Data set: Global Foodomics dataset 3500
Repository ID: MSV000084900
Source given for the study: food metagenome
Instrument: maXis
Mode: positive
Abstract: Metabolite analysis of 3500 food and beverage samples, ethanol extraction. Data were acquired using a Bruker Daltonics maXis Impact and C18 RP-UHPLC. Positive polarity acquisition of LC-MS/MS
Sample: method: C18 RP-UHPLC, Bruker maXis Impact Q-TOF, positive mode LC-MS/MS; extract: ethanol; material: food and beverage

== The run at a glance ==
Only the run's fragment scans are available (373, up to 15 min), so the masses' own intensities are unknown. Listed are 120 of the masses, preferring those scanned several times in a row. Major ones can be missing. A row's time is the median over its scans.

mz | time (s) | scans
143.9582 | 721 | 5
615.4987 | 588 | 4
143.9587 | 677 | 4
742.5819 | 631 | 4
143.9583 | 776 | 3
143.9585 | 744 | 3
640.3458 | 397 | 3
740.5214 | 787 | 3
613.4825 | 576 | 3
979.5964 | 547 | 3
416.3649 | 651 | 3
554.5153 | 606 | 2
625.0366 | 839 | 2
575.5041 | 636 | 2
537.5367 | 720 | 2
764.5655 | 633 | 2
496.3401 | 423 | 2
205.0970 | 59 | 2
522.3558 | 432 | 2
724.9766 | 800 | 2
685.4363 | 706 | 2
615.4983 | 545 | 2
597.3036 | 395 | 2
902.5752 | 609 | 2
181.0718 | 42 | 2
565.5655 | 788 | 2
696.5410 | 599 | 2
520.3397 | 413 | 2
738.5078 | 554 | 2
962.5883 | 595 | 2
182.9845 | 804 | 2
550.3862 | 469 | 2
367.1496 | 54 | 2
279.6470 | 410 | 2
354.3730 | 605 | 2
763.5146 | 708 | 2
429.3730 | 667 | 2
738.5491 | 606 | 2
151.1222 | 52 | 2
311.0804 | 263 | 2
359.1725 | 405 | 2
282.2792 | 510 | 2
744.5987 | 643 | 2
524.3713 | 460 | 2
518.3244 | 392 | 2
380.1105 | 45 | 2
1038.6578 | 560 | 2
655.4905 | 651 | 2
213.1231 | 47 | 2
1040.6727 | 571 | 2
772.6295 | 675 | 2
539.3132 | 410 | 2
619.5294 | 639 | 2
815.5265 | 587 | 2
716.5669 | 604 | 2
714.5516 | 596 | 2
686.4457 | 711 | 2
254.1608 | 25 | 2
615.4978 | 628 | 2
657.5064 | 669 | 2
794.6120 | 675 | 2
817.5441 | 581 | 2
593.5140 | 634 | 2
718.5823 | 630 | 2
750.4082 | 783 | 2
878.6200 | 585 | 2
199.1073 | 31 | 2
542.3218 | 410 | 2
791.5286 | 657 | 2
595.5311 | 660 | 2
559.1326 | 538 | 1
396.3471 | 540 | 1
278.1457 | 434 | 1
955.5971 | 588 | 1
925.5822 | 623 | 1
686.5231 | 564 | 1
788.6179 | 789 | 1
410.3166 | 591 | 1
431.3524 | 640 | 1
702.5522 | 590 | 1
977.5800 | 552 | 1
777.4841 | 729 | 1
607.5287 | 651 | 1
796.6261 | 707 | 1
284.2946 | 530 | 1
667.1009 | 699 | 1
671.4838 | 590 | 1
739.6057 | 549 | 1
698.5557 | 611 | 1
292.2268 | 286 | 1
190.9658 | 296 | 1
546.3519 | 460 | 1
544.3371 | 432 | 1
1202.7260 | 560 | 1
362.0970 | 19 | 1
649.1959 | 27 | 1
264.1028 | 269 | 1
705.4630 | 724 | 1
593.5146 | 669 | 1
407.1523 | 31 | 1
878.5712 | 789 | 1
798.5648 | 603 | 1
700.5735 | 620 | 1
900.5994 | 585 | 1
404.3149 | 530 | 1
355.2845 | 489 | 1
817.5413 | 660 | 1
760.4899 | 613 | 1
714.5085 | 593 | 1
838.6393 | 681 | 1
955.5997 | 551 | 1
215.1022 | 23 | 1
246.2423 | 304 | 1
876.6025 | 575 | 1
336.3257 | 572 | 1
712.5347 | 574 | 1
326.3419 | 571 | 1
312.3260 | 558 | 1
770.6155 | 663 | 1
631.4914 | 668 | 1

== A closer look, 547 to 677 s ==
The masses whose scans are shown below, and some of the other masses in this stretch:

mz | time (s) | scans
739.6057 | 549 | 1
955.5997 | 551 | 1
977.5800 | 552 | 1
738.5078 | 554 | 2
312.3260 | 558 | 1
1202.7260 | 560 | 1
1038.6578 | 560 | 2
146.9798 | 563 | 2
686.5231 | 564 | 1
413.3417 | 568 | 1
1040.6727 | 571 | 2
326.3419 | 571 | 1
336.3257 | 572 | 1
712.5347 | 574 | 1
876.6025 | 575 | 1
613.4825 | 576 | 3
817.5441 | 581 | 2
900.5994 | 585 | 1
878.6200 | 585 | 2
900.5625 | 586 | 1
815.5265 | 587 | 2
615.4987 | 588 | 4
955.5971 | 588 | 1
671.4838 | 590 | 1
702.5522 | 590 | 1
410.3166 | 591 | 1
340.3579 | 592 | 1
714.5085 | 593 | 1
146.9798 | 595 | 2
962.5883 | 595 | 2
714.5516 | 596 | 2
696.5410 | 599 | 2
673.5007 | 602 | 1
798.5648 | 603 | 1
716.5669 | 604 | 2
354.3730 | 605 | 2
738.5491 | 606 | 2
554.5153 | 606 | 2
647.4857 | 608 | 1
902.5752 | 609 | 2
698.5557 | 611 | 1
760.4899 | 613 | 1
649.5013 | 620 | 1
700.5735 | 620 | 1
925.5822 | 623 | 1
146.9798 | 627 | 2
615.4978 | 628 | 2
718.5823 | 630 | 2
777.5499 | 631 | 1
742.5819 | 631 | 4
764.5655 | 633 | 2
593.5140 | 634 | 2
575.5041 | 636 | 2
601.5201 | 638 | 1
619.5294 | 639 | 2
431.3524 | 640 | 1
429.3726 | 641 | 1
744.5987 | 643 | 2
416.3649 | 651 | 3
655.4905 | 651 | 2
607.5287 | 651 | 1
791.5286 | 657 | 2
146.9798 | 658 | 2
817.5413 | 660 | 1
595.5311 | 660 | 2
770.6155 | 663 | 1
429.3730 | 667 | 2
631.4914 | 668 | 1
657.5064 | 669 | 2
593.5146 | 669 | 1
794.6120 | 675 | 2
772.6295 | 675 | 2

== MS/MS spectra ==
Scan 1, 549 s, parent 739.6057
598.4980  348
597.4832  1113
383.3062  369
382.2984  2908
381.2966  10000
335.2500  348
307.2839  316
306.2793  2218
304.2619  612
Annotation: Ion formula probably C42H84NaO8+.
Assigned peaks:
  381.2966: C21H42NaO4+

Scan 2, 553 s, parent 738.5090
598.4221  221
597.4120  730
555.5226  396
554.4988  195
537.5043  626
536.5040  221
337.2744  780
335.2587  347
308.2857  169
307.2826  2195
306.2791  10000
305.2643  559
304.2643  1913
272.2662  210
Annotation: Ion C41H73NO8P+, likely [M+H]+ of C41H72NO8P; structure open.
Assigned peaks:
  304.2643: C20H34NO+
  306.2791: C20H36NO+
  337.2744: C21H37O3+
  537.5043: C38H65O+
Ranked candidates for C41H72NO8P [M+H]+:
  CCC=CCC=CCC=CCCCCCCCC(=O)OCC(O)COP(=O)(O)OCCNC(=O)CCCCCCCC=CCC=CCCCCC (0.50)
  other (0.50)

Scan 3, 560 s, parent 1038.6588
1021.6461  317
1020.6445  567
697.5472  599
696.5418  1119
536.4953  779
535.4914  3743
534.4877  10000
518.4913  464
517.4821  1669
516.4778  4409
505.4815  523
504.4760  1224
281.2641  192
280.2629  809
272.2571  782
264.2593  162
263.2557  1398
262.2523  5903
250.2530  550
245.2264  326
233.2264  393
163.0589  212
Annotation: Ion C52H96NO19+, likely [M+H]+ of C52H95NO19; structure open. Much of the strong signal is not assigned to this ion.

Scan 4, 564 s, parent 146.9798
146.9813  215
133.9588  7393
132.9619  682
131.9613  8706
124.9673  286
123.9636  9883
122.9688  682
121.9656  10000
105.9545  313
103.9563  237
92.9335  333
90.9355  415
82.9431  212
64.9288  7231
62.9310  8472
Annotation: Reads as inorganic or metal-containing ion.

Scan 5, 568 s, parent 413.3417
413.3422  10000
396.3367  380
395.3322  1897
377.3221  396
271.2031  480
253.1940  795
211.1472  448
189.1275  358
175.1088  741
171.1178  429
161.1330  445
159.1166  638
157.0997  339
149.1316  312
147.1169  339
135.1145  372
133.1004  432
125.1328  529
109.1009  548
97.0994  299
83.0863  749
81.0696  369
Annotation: The ion is C28H45O2+. A better scan would help confirm this.
Assigned peaks:
  81.0696: C6H9+
  83.0863: C6H11+
  109.1009: C8H13+
  125.1328: C9H17+
  133.1004: C10H13+
  147.1169: C11H15+
  149.1316: C11H17+
  159.1166: C12H15+
  161.1330: C12H17+
  171.1178: C13H15+
  189.1275: C13H17O+
  211.1472: C16H19+
  253.1940: C19H25+
  377.3221: C28H41+ loss of 2 H2O
  395.3322: C28H43O+ loss of H2O
  413.3422: C28H45O2+ (precursor)

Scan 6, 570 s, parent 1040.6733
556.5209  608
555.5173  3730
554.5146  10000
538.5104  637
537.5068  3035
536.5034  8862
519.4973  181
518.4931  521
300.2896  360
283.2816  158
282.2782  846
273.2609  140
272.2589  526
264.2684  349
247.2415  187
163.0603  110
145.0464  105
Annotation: Ion formula probably C52H98NO19+. Much of the strong signal is not assigned to this ion.

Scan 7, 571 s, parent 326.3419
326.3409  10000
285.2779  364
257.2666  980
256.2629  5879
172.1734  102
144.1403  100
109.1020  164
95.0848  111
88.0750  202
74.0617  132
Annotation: Ion C21H44NO+, likely [M+H]+ of C21H43NO; structure open. Likely class: Fatty Acyls.
Assigned peaks:
  256.2629: C16H34NO+ loss of C5H10
  326.3409: C21H44NO+ (precursor)
Ranked candidates for C21H43NO [M+H]+:
  amylamine-C16:0, CCCCCCCCCCCCCCCC(=O)NCCCCC (0.16)
  N-(3-methylbutyl)hexadecanamide, CCCCCCCCCCCCCCCC(=O)NCCC(C)C (0.10)
  CCCCCCCCCCCCCCCC(=O)NCC(C)CC (in silico) (0.06)
  other (0.68)

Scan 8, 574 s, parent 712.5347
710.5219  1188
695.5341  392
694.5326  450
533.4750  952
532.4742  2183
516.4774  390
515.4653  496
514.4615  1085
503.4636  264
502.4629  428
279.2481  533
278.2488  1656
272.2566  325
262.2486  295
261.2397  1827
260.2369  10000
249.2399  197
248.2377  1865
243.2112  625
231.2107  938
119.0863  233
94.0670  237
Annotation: Tentatively the lipid HexCer 34:3;O3 (C40H73NO9, [M+H]+).
Assigned peaks:
  231.2107: C17H27+
  243.2112: C18H27+
  248.2377: C17H30N+
  260.2369: C18H30N+
  278.2488: C18H32NO+
  502.4629: C33H60NO2+
  514.4615: C34H60NO2+
  532.4742: C34H62NO3+

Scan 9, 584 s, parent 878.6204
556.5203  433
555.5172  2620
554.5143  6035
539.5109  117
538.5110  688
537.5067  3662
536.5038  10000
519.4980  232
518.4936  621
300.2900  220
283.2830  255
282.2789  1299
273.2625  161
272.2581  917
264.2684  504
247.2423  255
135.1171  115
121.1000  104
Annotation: Tentatively the lipid Hex2Cer 34:1;O3 (C46H87NO14, [M+H]+).
Assigned peaks:
  264.2684: C18H34N+
  272.2581: C16H34NO2+
  282.2789: C18H36NO+
  518.4936: C34H64NO2+
  536.5038: C34H66NO3+
  554.5143: C34H68NO4+

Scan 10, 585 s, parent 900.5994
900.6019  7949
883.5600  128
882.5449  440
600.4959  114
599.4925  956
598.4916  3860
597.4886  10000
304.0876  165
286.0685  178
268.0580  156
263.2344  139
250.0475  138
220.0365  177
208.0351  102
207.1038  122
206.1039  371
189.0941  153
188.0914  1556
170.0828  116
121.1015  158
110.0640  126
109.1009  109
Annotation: Elutes with scan 9, and the two masses fit one molecule, C46H87NO14, as [M+H]+ there and [M+Na]+ here. That would make the ion C46H87NNaO14+.

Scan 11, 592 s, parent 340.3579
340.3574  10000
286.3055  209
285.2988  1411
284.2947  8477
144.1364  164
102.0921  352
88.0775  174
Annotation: [M+H]+ of C22H45NO; a weak lead is N-butyloctadecanamide, CCCCCCCCCCCCCCCCCC(=O)NCCCC or something close to it.
Assigned peaks:
  102.0921: C5H12NO+
  284.2947: C18H38NO+ loss of C4H8
  340.3574: C22H46NO+ (precursor)
Ranked candidates for C22H45NO [M+H]+:
  N-butyloctadecanamide, CCCCCCCCCCCCCCCCCC(=O)NCCCC (0.13)
  other (0.87)

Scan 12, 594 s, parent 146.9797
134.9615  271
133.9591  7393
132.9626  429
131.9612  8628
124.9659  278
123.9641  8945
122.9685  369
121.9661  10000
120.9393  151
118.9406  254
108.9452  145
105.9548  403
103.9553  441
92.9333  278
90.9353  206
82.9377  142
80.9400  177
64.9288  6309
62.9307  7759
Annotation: Reads as inorganic or metal-containing ion.

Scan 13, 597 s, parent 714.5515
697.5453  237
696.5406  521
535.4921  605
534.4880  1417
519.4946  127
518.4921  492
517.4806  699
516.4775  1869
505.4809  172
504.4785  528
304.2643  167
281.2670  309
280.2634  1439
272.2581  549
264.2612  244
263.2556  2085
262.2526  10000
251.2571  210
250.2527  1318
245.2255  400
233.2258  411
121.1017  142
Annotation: Tentatively the lipid HexCer 34:2;O3 (C40H75NO9, [M+H]+).
Assigned peaks:
  233.2258: C17H29+
  245.2255: C18H29+
  250.2527: C17H32N+
  262.2526: C18H32N+
  272.2581: C16H34NO2+
  280.2634: C18H34NO+
  504.4785: C33H62NO2+
  516.4775: C34H62NO2+
  518.4921: C34H64NO2+
  534.4880: C34H64NO3+
  696.5406: C40H74NO8+ loss of H2O

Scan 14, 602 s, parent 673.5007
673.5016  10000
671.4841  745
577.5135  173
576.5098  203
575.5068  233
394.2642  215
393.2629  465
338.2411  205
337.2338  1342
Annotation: Ion formula probably C39H70NaO7+.
Assigned peaks:
  337.2338: C18H34NaO4+
  673.5016: C39H70NaO7+ (precursor)

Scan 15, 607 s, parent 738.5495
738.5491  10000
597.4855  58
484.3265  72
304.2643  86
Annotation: Likely the lipid HexCer 34:1;O3 (C40H77NO9, [M+Na]+). This ion alone may not settle the call.
Assigned peaks:
  304.2643: C20H34NO+
  738.5491: C40H77NNaO9+ (precursor)

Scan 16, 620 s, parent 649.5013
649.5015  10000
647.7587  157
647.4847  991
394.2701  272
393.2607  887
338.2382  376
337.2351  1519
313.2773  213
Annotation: Ion formula probably C37H70NaO7+.
Assigned peaks:
  337.2351: C18H34NaO4+
  393.2607: C21H38NaO5+
  649.5015: C37H70NaO7+ (precursor)

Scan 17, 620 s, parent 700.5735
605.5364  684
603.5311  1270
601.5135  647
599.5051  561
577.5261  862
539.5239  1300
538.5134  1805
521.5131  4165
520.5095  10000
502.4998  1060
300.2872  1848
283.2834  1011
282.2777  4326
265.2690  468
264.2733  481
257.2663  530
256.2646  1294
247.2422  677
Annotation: Tentatively the lipid HexCer 34:1;O2 (C40H77NO8, [M+H]+). A better scan would help confirm this.
Assigned peaks:
  247.2422: C18H31+
  256.2646: C16H34NO+
  502.4998: C34H64NO+
  520.5095: C34H66NO2+
  538.5134: C38H66O+•
  599.5051: C39H67O4+
  605.5364: C35H73O7+ loss of C5H5NO

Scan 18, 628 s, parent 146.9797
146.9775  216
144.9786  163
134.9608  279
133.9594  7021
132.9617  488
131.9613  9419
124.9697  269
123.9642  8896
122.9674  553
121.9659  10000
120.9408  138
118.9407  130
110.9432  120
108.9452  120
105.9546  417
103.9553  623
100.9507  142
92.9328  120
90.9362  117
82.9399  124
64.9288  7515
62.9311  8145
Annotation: Reads as inorganic or metal-containing ion.

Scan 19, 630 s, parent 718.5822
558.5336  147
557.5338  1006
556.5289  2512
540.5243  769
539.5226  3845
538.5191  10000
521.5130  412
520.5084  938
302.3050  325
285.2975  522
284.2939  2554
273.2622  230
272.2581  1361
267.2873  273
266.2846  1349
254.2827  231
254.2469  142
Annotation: Likely the lipid HexCer 34:0;O3 (C40H79NO9, [M+H]+).
Assigned peaks:
  266.2846: C18H36N+
  272.2581: C16H34NO2+
  284.2939: C18H38NO+
  520.5084: C34H66NO2+
  538.5191: C34H68NO3+
  556.5289: C34H70NO4+

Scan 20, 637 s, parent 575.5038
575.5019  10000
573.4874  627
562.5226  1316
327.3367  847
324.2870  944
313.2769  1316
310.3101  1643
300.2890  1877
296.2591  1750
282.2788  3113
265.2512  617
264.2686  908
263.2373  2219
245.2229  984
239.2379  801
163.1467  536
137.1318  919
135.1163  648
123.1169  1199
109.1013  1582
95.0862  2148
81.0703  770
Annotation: Ion formula probably C37H67O4+.

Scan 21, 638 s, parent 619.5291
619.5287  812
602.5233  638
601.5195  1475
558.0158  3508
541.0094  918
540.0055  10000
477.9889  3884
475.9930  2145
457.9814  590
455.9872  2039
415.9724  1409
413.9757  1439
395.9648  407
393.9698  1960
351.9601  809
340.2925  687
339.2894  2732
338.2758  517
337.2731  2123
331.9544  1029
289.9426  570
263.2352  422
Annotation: Ion formula probably C39H71O5+. Much of the strong signal is not assigned to this ion.

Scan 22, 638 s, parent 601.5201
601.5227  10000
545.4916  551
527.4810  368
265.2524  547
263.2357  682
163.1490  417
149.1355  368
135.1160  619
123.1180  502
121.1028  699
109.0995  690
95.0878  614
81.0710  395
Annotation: Ion formula probably C39H69O4+. A better scan would help confirm this.

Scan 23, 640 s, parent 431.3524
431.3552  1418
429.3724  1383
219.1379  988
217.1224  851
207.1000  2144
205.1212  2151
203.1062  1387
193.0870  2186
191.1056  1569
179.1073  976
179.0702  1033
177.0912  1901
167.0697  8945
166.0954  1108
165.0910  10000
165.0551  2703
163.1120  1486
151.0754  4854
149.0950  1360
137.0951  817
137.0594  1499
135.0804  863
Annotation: Ion formula probably C28H47O3+.
Assigned peaks:
  135.0804: C9H11O+
  137.0594: C8H9O2+
  151.0754: C9H11O2+
  163.1120: C11H15O+
  165.0551: C9H9O3+
  165.0910: C10H13O2+
  167.0697: C9H11O3+
  177.0912: C11H13O2+
  179.0702: C10H11O3+
  179.1073: C11H15O2+
  203.1062: C13H15O2+
  217.1224: C14H17O2+
  219.1379: C14H19O2+
  431.3552: C28H47O3+ (precursor)
Ranked candidates for C28H46O3 [M+H]+:
  CC1=C(C)C2=C(CCC(C)(CCCC(C)CCCC(C)CCCC(C)C)O2)C(=O)C1=O (0.11)
  CC(=CCC1=C(O)C(C)=C(C)C(=O)C1=O)CCCC(C)CCCC(C)CCCC(C)C (0.06)
  Cc1c(O)cc2c(c1C)OC(C)(CCCC(C)CCCC(C)CCCC(C)C)CC2=O (0.05)
  Cc1c(O)cc2c(c1C=O)OC(C)(CCCC(C)CCCC(C)CCCC(C)C)CC2 (0.03)
  other (0.75)

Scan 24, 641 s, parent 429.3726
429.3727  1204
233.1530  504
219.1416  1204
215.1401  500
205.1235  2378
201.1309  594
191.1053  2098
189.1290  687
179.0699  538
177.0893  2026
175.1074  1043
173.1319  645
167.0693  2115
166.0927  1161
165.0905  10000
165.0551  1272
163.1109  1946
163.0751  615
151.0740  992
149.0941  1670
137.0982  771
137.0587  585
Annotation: The ion is C29H49O2+. A better scan would help confirm this.

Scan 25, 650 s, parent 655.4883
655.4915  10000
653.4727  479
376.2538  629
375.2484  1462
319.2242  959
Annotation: Ion formula probably C39H68NaO6+. A better scan would help confirm this.

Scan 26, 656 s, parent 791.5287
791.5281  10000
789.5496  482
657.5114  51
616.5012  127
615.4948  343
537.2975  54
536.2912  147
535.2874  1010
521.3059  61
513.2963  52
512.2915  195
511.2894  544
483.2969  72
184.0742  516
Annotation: Ion formula probably C42H77N2NaO8P+. This ion alone may not settle the call.

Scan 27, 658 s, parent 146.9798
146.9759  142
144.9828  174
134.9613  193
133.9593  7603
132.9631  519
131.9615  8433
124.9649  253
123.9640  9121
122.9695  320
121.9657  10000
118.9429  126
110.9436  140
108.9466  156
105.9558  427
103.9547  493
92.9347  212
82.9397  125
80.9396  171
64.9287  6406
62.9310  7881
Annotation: Reads as inorganic or metal-containing ion.

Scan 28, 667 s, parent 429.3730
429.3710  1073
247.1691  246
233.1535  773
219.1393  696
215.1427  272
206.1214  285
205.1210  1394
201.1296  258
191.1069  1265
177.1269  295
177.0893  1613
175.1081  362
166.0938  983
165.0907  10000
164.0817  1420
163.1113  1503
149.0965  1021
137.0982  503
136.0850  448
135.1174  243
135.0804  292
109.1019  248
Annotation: Ion C29H49O2+, likely [M+H]+ of C29H48O2; structure open. Likely class: Prenol lipids.
Assigned peaks:
  149.0965: C10H13O+
  163.1113: C11H15O+
  165.0907: C10H13O2+
  191.1069: C12H15O2+
  233.1535: C15H21O2+
  429.3710: C29H49O2+ (precursor)

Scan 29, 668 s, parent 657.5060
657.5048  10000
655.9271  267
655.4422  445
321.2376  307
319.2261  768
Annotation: Ion formula probably C39H70NaO6+.

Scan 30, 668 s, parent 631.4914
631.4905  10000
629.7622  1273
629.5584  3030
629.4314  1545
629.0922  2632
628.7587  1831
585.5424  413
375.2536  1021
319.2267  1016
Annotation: The ion is C37H68NaO6+. A better scan would help confirm this.

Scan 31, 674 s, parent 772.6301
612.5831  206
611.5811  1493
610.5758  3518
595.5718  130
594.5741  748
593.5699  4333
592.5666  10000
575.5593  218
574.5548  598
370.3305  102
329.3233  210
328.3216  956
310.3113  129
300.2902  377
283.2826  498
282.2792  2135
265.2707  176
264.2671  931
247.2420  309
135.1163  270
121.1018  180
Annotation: Ion C44H86NO9+, likely [M+H]+ of C44H85NO9; structure open. Likely class: Sphingolipids.
Assigned peaks:
  282.2792: C18H36NO+
  328.3216: C20H42NO2+
  574.5548: C38H72NO2+
  592.5666: C38H74NO3+
  610.5758: C38H76NO4+

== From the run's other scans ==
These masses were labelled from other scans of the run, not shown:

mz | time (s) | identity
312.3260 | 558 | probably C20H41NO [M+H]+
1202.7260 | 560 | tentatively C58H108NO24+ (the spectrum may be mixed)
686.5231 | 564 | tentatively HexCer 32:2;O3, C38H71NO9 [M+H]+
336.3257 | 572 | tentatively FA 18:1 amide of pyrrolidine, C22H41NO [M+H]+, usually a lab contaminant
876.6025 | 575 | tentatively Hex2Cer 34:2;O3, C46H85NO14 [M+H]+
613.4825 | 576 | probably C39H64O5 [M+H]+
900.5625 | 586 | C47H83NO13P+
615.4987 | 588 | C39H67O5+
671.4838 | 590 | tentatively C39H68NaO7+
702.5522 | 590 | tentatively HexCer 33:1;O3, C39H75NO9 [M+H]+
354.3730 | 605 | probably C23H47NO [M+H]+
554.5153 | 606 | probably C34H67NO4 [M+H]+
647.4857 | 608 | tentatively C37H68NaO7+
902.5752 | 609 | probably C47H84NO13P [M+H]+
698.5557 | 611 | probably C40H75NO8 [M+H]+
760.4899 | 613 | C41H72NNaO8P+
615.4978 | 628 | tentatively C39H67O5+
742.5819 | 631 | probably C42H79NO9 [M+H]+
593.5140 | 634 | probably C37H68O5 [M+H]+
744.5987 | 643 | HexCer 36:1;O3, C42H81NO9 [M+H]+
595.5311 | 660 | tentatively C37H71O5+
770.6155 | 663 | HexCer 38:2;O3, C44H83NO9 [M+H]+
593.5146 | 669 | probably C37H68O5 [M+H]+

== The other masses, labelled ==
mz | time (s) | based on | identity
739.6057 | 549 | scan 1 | tentatively C42H84NaO8+
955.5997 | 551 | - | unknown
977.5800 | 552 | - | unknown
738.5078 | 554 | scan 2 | probably C41H72NO8P [M+H]+
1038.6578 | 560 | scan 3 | probably C52H95NO19 [M+H]+ (the spectrum may be mixed)
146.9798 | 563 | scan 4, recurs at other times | probably an inorganic or metal-containing ion (perhaps background, or a peak's tail)
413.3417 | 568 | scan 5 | probably C28H45O2+
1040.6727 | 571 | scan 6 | tentatively C52H98NO19+ (the spectrum may be mixed)
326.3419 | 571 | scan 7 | probably C21H43NO [M+H]+
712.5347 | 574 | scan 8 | tentatively HexCer 34:3;O3, C40H73NO9 [M+H]+
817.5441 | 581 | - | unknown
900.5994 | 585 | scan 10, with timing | probably [M+Na]+ of the molecule that gives 878.6200 (tentatively Hex2Cer 34:1;O3)
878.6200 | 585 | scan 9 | tentatively Hex2Cer 34:1;O3, C46H87NO14 [M+H]+
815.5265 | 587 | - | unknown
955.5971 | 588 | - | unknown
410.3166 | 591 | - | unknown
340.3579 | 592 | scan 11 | tentatively N-butyloctadecanamide or an isomer, C22H45NO [M+H]+
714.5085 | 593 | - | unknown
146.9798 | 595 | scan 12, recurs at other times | probably an inorganic or metal-containing ion (perhaps background, or a peak's tail)
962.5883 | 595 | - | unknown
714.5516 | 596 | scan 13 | tentatively HexCer 34:2;O3, C40H75NO9 [M+H]+
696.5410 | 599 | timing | probably [M+H-H2O]+ of the molecule that gives 714.5516 (tentatively HexCer 34:2;O3)
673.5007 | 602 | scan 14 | tentatively C39H70NaO7+
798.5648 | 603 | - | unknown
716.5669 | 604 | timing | probably [M+H]+ of the molecule that gives 738.5491 (likely HexCer 34:1;O3)
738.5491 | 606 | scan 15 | likely HexCer 34:1;O3, C40H77NO9 [M+Na]+
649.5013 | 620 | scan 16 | tentatively C37H70NaO7+
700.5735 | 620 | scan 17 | tentatively HexCer 34:1;O2, C40H77NO8 [M+H]+
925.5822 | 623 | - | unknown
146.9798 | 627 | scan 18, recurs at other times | probably an inorganic or metal-containing ion (perhaps background, or a peak's tail)
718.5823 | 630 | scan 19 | likely HexCer 34:0;O3, C40H79NO9 [M+H]+
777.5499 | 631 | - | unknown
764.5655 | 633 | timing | probably [M+Na]+ of the molecule that gives 742.5819 (C42H79NO9)
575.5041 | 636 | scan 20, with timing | probably [M+H-H2O]+ of the molecule that gives 593.5140 (C37H68O5)
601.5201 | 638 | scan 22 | tentatively C39H69O4+
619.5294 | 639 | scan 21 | tentatively C39H71O5+ (the spectrum may be mixed)
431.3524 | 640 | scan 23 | tentatively C28H47O3+
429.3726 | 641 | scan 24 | probably C29H49O2+
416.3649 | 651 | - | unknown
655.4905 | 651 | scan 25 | tentatively C39H68NaO6+
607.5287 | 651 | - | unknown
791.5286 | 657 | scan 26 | tentatively C42H77N2NaO8P+
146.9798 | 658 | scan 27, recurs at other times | probably an inorganic or metal-containing ion (perhaps background, or a peak's tail)
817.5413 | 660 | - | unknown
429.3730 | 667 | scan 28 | probably C29H48O2 [M+H]+
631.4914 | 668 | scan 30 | probably C37H68NaO6+
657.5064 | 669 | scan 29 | tentatively C39H70NaO6+
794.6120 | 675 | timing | probably [M+Na]+ of the molecule that gives 772.6295 (C44H85NO9)
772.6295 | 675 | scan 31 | probably C44H85NO9 [M+H]+

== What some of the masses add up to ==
- At 585 s, 2 masses probably come from one molecule, tentatively Hex2Cer 34:1;O3 (C46H87NO14): 878.6200 [M+H]+ and 900.5994 [M+Na]+.
- At 596 s, 2 masses probably come from one molecule, tentatively HexCer 34:2;O3 (C40H75NO9): 714.5516 [M+H]+ and 696.5410 [M+H-H2O]+.
- At 606 s, 2 masses probably come from one molecule, likely HexCer 34:1;O3 (C40H77NO9): 738.5491 [M+Na]+ and 716.5669 [M+H]+.
- At 631 s, 2 masses probably come from one molecule, C42H79NO9: 742.5819 [M+H]+ and 764.5655 [M+Na]+.
- At 634 s, 2 masses probably come from one molecule, C37H68O5: 593.5140 [M+H]+ and 575.5041 [M+H-H2O]+.
- At 675 s, 2 masses probably come from one molecule, C44H85NO9: 772.6295 [M+H]+ and 794.6120 [M+Na]+.